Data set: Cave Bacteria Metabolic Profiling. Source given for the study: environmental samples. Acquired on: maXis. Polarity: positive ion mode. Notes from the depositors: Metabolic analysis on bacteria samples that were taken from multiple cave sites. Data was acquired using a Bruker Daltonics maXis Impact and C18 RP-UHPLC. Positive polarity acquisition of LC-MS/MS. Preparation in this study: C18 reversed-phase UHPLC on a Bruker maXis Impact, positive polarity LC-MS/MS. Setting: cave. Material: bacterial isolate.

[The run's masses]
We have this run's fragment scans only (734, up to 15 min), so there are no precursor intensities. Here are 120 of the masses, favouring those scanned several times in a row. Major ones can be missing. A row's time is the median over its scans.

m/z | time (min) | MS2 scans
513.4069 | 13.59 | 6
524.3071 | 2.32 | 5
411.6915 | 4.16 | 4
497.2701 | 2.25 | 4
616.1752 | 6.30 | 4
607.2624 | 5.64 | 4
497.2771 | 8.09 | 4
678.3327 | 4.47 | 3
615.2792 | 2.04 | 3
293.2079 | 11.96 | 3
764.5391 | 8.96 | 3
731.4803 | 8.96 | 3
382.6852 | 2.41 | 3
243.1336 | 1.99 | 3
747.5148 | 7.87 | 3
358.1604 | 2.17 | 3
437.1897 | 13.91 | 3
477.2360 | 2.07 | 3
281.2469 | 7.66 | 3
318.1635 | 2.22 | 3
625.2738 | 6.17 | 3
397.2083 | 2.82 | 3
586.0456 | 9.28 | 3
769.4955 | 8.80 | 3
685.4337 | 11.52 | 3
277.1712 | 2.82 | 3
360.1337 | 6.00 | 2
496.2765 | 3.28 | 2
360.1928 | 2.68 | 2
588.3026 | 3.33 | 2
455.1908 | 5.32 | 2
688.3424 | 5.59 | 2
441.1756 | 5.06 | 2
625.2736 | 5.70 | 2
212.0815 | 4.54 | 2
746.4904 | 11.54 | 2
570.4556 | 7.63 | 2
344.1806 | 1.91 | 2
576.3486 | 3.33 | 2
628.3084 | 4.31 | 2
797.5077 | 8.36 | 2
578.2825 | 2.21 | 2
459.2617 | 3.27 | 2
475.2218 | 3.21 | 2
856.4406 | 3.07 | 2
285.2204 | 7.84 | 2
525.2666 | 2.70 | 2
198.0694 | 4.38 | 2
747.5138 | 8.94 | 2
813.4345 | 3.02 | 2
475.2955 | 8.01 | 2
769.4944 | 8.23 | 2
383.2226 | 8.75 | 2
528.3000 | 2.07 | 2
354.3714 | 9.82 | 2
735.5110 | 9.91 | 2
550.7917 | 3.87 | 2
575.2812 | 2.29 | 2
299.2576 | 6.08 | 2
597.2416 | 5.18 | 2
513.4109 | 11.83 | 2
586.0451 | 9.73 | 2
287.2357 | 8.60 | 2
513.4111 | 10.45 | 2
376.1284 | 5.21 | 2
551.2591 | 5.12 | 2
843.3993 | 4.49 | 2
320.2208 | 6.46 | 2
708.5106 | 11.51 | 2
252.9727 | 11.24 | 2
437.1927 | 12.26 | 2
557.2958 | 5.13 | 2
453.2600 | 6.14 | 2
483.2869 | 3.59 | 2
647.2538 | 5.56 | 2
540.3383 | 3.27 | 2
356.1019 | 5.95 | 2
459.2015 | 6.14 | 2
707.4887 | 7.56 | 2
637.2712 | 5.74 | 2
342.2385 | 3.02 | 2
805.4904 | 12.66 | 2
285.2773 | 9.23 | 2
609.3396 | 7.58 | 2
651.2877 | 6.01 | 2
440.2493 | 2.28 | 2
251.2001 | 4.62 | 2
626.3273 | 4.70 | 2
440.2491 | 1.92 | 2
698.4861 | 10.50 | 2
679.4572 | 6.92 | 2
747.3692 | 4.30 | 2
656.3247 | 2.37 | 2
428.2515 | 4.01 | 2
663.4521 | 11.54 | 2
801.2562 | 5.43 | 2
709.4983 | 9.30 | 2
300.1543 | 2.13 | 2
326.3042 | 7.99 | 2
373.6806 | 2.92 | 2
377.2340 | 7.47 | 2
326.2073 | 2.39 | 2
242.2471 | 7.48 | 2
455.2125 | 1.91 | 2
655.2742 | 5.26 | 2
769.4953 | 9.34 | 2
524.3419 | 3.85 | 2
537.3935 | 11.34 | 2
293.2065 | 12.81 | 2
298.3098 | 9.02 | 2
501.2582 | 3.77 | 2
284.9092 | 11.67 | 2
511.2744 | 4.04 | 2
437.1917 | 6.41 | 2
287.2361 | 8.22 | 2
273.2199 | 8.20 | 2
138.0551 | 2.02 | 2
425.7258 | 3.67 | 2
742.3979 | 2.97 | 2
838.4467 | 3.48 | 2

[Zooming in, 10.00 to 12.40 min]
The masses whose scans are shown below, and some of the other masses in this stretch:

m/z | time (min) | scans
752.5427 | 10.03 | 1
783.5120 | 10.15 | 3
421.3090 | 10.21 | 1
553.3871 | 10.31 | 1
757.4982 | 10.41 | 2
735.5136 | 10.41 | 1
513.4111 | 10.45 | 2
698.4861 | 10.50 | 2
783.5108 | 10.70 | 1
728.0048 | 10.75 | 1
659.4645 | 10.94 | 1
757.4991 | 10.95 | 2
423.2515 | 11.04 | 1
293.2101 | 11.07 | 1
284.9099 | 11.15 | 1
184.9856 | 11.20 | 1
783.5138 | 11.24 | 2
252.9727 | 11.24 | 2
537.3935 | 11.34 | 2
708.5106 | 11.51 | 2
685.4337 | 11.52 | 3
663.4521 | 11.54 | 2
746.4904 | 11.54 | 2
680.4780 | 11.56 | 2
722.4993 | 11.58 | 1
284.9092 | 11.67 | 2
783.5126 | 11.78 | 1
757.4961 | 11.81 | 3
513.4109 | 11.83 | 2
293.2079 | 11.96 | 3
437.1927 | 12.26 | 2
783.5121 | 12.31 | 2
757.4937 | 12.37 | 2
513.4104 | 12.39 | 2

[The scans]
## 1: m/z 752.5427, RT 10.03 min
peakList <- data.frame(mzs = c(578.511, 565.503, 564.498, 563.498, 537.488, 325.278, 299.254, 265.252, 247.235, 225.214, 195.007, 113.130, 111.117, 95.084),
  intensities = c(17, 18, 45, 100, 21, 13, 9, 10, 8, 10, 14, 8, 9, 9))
Tentative composition C39H79NO10P+. Estimated probability 0.74.
Peak formulas, by exact mass:
- 95.084: C7H11+
- 111.117: C8H15+
- 265.252: C18H33O+
- 537.488: C34H65O4+
- 564.498: C35H66NO4+

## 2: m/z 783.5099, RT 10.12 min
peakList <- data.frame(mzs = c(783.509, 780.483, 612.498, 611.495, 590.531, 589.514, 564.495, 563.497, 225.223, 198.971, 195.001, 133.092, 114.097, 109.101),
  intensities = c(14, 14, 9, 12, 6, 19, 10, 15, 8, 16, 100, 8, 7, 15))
Tentative composition C41H77NaO10P+.
Peak formulas, by exact mass:
- 109.101: C8H13+
- 225.223: C15H29O+
- 783.509: precursor

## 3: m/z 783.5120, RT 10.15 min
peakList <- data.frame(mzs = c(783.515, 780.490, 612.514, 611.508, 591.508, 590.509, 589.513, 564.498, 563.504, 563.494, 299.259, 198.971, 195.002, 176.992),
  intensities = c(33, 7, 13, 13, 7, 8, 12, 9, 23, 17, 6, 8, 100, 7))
Tentative composition C41H77NaO10P+. Estimated probability 0.67.
Peak formulas, by exact mass:
- 176.992: C3H7NaO5P+
- 299.259: C18H35O3+
- 783.515: precursor

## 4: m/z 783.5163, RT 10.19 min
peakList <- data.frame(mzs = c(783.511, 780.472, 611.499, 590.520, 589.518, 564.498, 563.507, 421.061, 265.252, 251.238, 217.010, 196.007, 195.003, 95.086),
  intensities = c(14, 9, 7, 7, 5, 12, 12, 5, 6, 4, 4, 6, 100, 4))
Tentative composition C41H77NaO10P+.
Peak formulas, by exact mass:
- 95.086: C7H11+
- 251.238: C17H31O+
- 783.511: precursor

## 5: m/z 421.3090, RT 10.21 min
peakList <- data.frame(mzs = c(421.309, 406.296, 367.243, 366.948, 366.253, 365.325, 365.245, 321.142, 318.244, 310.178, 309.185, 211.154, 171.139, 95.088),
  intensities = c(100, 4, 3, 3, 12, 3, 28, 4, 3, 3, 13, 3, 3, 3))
Tentative composition C22H46O5P+. Estimated probability 0.57.
Peak formulas, by exact mass:
- 171.139: C10H19O2+
- 309.185: C14H30O5P+
- 365.245: C18H38O5P+ loss of C4H8
- 421.309: precursor
Structure candidates for C22H45O5P [M+H]+, most likely first:
- 0.29 ethyl 2-dibutoxyphosphoryldodecanoate, CCCCCCCCCCC(C(=O)OCC)P(=O)(OCCCC)OCCCC
- 0.71 other

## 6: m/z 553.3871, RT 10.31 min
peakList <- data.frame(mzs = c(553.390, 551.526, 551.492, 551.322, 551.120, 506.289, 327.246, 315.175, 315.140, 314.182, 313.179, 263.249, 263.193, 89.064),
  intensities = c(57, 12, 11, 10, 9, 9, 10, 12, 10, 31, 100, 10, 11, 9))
[M+Na]+ of C33H54O5; a weak lead is vitamin e succinate, Cc1c(C)c2c(c(C)c1OC(=O)CCC(=O)O)CCC(C)(CCCC(C)CCCC(C)CCCC(C)C)O2 or something close to it. A better scan would help confirm this. Estimated probability 0.56.

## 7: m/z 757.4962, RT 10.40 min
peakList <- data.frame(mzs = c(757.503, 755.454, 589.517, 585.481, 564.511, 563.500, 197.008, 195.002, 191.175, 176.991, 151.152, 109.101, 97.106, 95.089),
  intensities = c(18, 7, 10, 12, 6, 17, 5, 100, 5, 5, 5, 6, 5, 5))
Tentative composition C39H75NaO10P+.
Peak formulas, by exact mass:
- 109.101: C8H13+
- 757.503: precursor

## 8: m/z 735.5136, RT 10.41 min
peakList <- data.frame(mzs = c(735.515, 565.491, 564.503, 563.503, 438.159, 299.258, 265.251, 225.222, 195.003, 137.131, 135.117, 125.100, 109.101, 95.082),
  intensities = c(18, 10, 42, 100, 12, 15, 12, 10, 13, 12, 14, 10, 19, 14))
Tentative composition C39H76O10P+.
Peak formulas, by exact mass:
- 109.101: C8H13+
- 135.117: C10H15+
- 137.131: C10H17+
- 225.222: C15H29O+
- 265.251: C18H33O+
- 299.258: C18H35O3+
- 563.503: C36H67O4+
- 565.491: C32H70O5P+
- 735.515: precursor

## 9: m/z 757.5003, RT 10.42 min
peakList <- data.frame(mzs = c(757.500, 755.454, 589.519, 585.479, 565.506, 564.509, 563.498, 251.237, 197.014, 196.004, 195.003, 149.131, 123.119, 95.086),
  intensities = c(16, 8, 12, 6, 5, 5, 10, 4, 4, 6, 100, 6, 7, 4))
Tentative composition C39H75NaO10P+.
Peak formulas, by exact mass:
- 95.086: C7H11+
- 123.119: C9H15+
- 195.003: C3H9NaO6P+
- 757.500: precursor

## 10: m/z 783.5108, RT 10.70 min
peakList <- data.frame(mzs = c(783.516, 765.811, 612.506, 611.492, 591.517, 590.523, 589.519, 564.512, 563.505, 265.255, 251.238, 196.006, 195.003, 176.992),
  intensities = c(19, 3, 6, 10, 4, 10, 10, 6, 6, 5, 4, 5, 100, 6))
Likely formula C41H77O10P ([M+Na]+, ion C41H77NaO10P+). Estimated probability 0.91. Class: Glycerophospholipids.
Peak formulas, by exact mass:
- 176.992: C3H7NaO5P+
- 195.003: C3H9NaO6P+
- 265.255: C18H33O+
- 783.516: precursor

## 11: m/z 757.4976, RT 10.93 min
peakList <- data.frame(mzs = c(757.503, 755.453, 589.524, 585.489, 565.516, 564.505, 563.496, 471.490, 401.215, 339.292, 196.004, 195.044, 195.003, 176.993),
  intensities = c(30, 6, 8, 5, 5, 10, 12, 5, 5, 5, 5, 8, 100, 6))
Likely formula C39H75O10P ([M+Na]+, ion C39H75NaO10P+). Estimated probability 0.74. Class: Glycerophospholipids.
Peak formulas, by exact mass:
- 195.003: C3H9NaO6P+
- 339.292: C21H39O3+
- 757.503: precursor

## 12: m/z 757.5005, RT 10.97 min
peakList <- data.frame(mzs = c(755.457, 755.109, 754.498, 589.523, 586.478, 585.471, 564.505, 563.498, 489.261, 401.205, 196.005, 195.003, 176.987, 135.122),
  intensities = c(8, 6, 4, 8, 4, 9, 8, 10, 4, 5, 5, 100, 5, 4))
Tentative composition C39H75NaO10P+.

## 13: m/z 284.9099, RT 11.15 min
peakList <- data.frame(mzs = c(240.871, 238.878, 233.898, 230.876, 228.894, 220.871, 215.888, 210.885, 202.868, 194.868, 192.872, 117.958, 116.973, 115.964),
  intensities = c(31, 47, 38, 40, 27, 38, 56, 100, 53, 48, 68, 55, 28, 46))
Likely inorganic or metal-containing ion. Estimated probability 0.80.

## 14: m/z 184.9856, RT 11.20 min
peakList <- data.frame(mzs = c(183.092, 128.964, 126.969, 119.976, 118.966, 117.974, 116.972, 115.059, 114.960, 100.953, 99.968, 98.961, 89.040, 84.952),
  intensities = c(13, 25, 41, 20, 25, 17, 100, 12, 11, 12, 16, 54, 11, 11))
Likely inorganic or metal-containing ion. Estimated probability 0.80.

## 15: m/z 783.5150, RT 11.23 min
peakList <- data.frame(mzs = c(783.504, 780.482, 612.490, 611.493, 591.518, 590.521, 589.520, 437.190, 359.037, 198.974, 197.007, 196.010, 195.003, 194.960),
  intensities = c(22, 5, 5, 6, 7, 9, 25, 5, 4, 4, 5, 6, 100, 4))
Likely formula C41H77O10P ([M+Na]+, ion C41H77NaO10P+). Estimated probability 0.96. Class: Glycerophospholipids.

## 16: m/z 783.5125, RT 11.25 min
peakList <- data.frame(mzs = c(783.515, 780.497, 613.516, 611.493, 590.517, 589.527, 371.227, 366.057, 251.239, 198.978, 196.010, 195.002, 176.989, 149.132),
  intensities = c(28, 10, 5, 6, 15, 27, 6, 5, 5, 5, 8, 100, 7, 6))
Likely formula C41H77O10P ([M+Na]+, ion C41H77NaO10P+). Estimated probability 0.74.
Peak formulas, by exact mass:
- 149.132: C11H17+
- 251.239: C17H31O+
- 783.515: precursor

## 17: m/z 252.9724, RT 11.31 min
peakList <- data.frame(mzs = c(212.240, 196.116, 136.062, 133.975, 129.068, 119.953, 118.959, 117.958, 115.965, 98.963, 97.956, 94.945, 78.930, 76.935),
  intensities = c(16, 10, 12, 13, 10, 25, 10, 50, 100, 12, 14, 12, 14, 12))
No annotation.

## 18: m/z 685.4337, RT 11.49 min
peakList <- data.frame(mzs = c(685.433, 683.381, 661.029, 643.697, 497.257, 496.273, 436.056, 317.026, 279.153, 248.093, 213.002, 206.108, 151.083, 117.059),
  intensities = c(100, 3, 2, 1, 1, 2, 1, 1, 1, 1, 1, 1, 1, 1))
The ion is C42H63NaO4P+. Another ion of the same compound would help confirm this.

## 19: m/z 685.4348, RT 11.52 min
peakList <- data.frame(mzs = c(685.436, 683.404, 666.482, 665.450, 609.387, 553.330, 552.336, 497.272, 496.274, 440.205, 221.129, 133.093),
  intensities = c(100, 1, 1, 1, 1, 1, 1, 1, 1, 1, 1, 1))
The ion is C42H63NaO4P+. Another ion of the same compound would help confirm this.

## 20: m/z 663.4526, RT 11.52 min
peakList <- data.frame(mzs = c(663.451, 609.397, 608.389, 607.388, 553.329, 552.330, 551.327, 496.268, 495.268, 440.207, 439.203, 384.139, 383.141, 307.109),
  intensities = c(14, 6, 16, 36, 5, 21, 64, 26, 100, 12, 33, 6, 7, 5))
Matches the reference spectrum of Tris(2,4-di-tert-butylphenyl)phosphate. Formula C42H63O4P, ion [M+H]+, structure CC(C)(C)c1ccc(OP(=O)(Oc2ccc(C(C)(C)C)cc2C(C)(C)C)Oc2ccc(C(C)(C)C)cc2C(C)(C)C)c(C(C)(C)C)c1.
Peak formulas, by exact mass:
- 383.141: C22H24O4P+
- 439.203: C26H32O4P+
- 495.268: C30H40O4P+
- 551.327: C34H48O4P+
- 607.388: C38H56O4P+ loss of C4H8
- 663.451: precursor

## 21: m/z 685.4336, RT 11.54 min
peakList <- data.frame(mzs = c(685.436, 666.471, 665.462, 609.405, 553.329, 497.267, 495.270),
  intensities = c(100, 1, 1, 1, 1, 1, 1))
Appears at about the same time as scan 20, and together they fit one molecule, C42H63O4P, as [M+H]+ there and [M+Na]+ here. That would make the ion C42H63NaO4P+.

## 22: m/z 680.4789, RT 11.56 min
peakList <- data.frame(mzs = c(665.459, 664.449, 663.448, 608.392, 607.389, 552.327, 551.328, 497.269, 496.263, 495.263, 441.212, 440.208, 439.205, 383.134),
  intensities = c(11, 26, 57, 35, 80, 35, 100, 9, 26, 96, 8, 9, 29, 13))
Comes out with scan 20, and the two masses fit one molecule, C42H63O4P, as [M+H]+ there and [M+NH4]+ here. So this ion is probably C42H67NO4P+.
Peak formulas, by exact mass:
- 439.205: C26H32O4P+
- 495.263: C30H40O4P+
- 496.263: C29H39NO4P+
- 551.328: C34H48O4P+
- 552.327: C33H47NO4P+
- 607.389: C38H56O4P+ loss of C4H11N
- 663.448: C42H64O4P+ loss of NH3

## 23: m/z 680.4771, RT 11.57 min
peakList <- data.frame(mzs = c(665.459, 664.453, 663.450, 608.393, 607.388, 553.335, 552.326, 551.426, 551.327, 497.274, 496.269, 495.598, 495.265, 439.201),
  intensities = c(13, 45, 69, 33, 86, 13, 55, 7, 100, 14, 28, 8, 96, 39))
Comes out with scan 20, and together they fit one molecule, C42H63O4P, as [M+H]+ there and [M+NH4]+ here. That would make the ion C42H67NO4P+.
Peak formulas, by exact mass:
- 439.201: C26H32O4P+
- 495.265: C30H40O4P+
- 551.327: C34H48O4P+
- 552.326: C33H47NO4P+
- 607.388: C38H56O4P+ loss of C4H11N
- 663.450: C42H64O4P+ loss of NH3
- 664.453: C41H63NO4P+ loss of CH4

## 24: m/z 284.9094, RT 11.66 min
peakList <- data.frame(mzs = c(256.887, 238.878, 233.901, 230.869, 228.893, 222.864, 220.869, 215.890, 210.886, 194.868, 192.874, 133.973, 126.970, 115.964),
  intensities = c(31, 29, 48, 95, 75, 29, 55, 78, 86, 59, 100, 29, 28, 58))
Likely inorganic or metal-containing ion. Estimated probability 0.80.

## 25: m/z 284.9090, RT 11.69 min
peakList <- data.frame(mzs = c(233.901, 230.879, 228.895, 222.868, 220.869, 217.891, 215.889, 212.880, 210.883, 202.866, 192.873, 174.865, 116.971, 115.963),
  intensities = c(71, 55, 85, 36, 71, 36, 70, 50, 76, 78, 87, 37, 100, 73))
Likely inorganic or metal-containing ion. A better scan would help confirm this. Estimated probability 0.78.

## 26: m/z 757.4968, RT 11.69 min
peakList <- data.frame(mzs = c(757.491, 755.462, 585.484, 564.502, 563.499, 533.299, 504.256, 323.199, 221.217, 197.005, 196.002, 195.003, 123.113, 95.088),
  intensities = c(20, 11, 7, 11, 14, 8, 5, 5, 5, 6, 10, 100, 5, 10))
Tentative composition C39H75NaO10P+.
Peak formulas, by exact mass:
- 195.003: C3H9NaO6P+
- 757.491: precursor

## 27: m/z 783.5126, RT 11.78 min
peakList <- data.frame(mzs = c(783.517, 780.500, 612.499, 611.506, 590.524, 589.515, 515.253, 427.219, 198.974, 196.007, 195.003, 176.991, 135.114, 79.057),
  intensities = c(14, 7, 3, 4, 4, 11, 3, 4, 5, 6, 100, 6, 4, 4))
Likely formula C41H77O10P ([M+Na]+, ion C41H77NaO10P+). Estimated probability 0.89. Class: Glycerophospholipids.
Peak formulas, by exact mass:
- 176.991: C3H7NaO5P+
- 195.003: C3H9NaO6P+
- 783.517: precursor

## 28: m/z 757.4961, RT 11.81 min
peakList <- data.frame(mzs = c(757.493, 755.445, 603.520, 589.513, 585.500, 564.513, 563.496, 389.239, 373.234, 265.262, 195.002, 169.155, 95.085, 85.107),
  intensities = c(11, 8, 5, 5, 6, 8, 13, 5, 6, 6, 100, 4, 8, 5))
Tentative composition C39H75NaO10P+.
Peak formulas, by exact mass:
- 195.002: C3H9NaO6P+
- 757.493: precursor

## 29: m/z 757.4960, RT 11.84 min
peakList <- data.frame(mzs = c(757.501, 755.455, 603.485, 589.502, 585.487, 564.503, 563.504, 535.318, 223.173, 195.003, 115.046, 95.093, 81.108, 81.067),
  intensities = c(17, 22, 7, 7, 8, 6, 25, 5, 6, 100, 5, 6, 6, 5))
Tentative composition C39H75NaO10P+.

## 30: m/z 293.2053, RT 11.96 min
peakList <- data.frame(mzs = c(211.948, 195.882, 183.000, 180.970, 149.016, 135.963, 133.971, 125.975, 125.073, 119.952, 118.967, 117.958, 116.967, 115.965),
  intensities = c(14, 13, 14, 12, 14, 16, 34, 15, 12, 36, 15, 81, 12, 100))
Unknown.

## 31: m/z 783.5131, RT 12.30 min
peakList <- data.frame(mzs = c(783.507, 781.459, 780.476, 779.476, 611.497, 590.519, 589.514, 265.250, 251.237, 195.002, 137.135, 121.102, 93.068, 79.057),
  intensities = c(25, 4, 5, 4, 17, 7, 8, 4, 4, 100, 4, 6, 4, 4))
Likely formula C41H77O10P ([M+Na]+, ion C41H77NaO10P+). Estimated probability 0.83.
Peak formulas, by exact mass:
- 121.102: C9H13+
- 195.002: C3H9NaO6P+
- 783.507: precursor

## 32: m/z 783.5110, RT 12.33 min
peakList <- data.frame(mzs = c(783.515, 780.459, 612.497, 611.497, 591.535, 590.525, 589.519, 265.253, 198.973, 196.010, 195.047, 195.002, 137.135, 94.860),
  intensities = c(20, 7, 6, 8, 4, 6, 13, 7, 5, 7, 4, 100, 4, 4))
Likely formula C41H77O10P ([M+Na]+, ion C41H77NaO10P+). Estimated probability 0.79. Class: Glycerophospholipids.
Peak formulas, by exact mass:
- 195.002: C3H9NaO6P+
- 783.515: precursor

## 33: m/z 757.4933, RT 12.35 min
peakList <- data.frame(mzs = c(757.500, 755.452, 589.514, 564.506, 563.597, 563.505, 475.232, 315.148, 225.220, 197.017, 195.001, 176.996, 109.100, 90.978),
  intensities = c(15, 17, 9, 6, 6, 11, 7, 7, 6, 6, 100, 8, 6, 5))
Tentative composition C39H75NaO10P+.
Peak formulas, by exact mass:
- 90.978: C3NaO2+
- 225.220: C15H29O+
- 757.500: precursor

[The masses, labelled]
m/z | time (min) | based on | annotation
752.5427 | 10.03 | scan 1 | tentatively C39H79NO10P+
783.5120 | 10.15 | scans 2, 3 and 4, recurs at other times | tentatively C41H77NaO10P+ (perhaps background, or a peak's tail)
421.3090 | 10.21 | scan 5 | tentatively C22H46O5P+
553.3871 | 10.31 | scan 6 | tentatively vitamin e succinate or an isomer, C33H54O5 [M+Na]+
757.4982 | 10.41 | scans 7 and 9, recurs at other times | tentatively C39H75NaO10P+ (perhaps background, or a peak's tail)
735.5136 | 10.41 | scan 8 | tentatively C39H76O10P+
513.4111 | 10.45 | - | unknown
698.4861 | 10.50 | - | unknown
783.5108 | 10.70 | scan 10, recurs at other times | probably C41H77O10P [M+Na]+ (perhaps background, or a peak's tail)
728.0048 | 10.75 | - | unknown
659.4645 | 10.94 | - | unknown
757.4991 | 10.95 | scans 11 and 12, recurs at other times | probably C39H75O10P [M+Na]+ (perhaps background, or a peak's tail)
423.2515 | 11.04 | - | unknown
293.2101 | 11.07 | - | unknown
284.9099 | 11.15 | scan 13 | probably an inorganic or metal-containing ion
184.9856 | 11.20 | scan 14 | probably an inorganic or metal-containing ion
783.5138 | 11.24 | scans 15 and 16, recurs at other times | probably C41H77O10P [M+Na]+ (perhaps background, or a peak's tail)
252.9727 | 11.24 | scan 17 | unknown
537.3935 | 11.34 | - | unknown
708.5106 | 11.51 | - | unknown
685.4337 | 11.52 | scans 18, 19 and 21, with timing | probably [M+Na]+ of the molecule that gives 663.4521 (putatively Tris(2,4-di-tert-butylphenyl)phosphate), usually a lab contaminant
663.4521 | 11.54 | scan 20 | putatively Tris(2,4-di-tert-butylphenyl)phosphate, C42H63O4P [M+H]+, usually a lab contaminant
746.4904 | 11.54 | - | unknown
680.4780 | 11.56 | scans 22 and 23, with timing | probably [M+NH4]+ of the molecule that gives 663.4521 (putatively Tris(2,4-di-tert-butylphenyl)phosphate), usually a lab contaminant
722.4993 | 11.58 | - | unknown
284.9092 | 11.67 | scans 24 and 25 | probably an inorganic or metal-containing ion
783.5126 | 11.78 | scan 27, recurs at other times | probably C41H77O10P [M+Na]+ (perhaps background, or a peak's tail)
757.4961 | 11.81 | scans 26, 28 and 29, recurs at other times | tentatively C39H75NaO10P+ (perhaps background, or a peak's tail)
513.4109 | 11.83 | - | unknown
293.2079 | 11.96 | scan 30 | unknown
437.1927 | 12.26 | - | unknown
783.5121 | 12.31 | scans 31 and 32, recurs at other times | probably C41H77O10P [M+Na]+ (perhaps background, or a peak's tail)
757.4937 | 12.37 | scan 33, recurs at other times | tentatively C39H75NaO10P+ (perhaps background, or a peak's tail)
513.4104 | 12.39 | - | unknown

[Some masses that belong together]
- At 11.54 min, 3 masses probably come from one molecule, putatively Tris(2,4-di-tert-butylphenyl)phosphate (C42H63O4P), usually a lab contaminant: 663.4521 [M+H]+, 685.4337 [M+Na]+ and 680.4780 [M+NH4]+.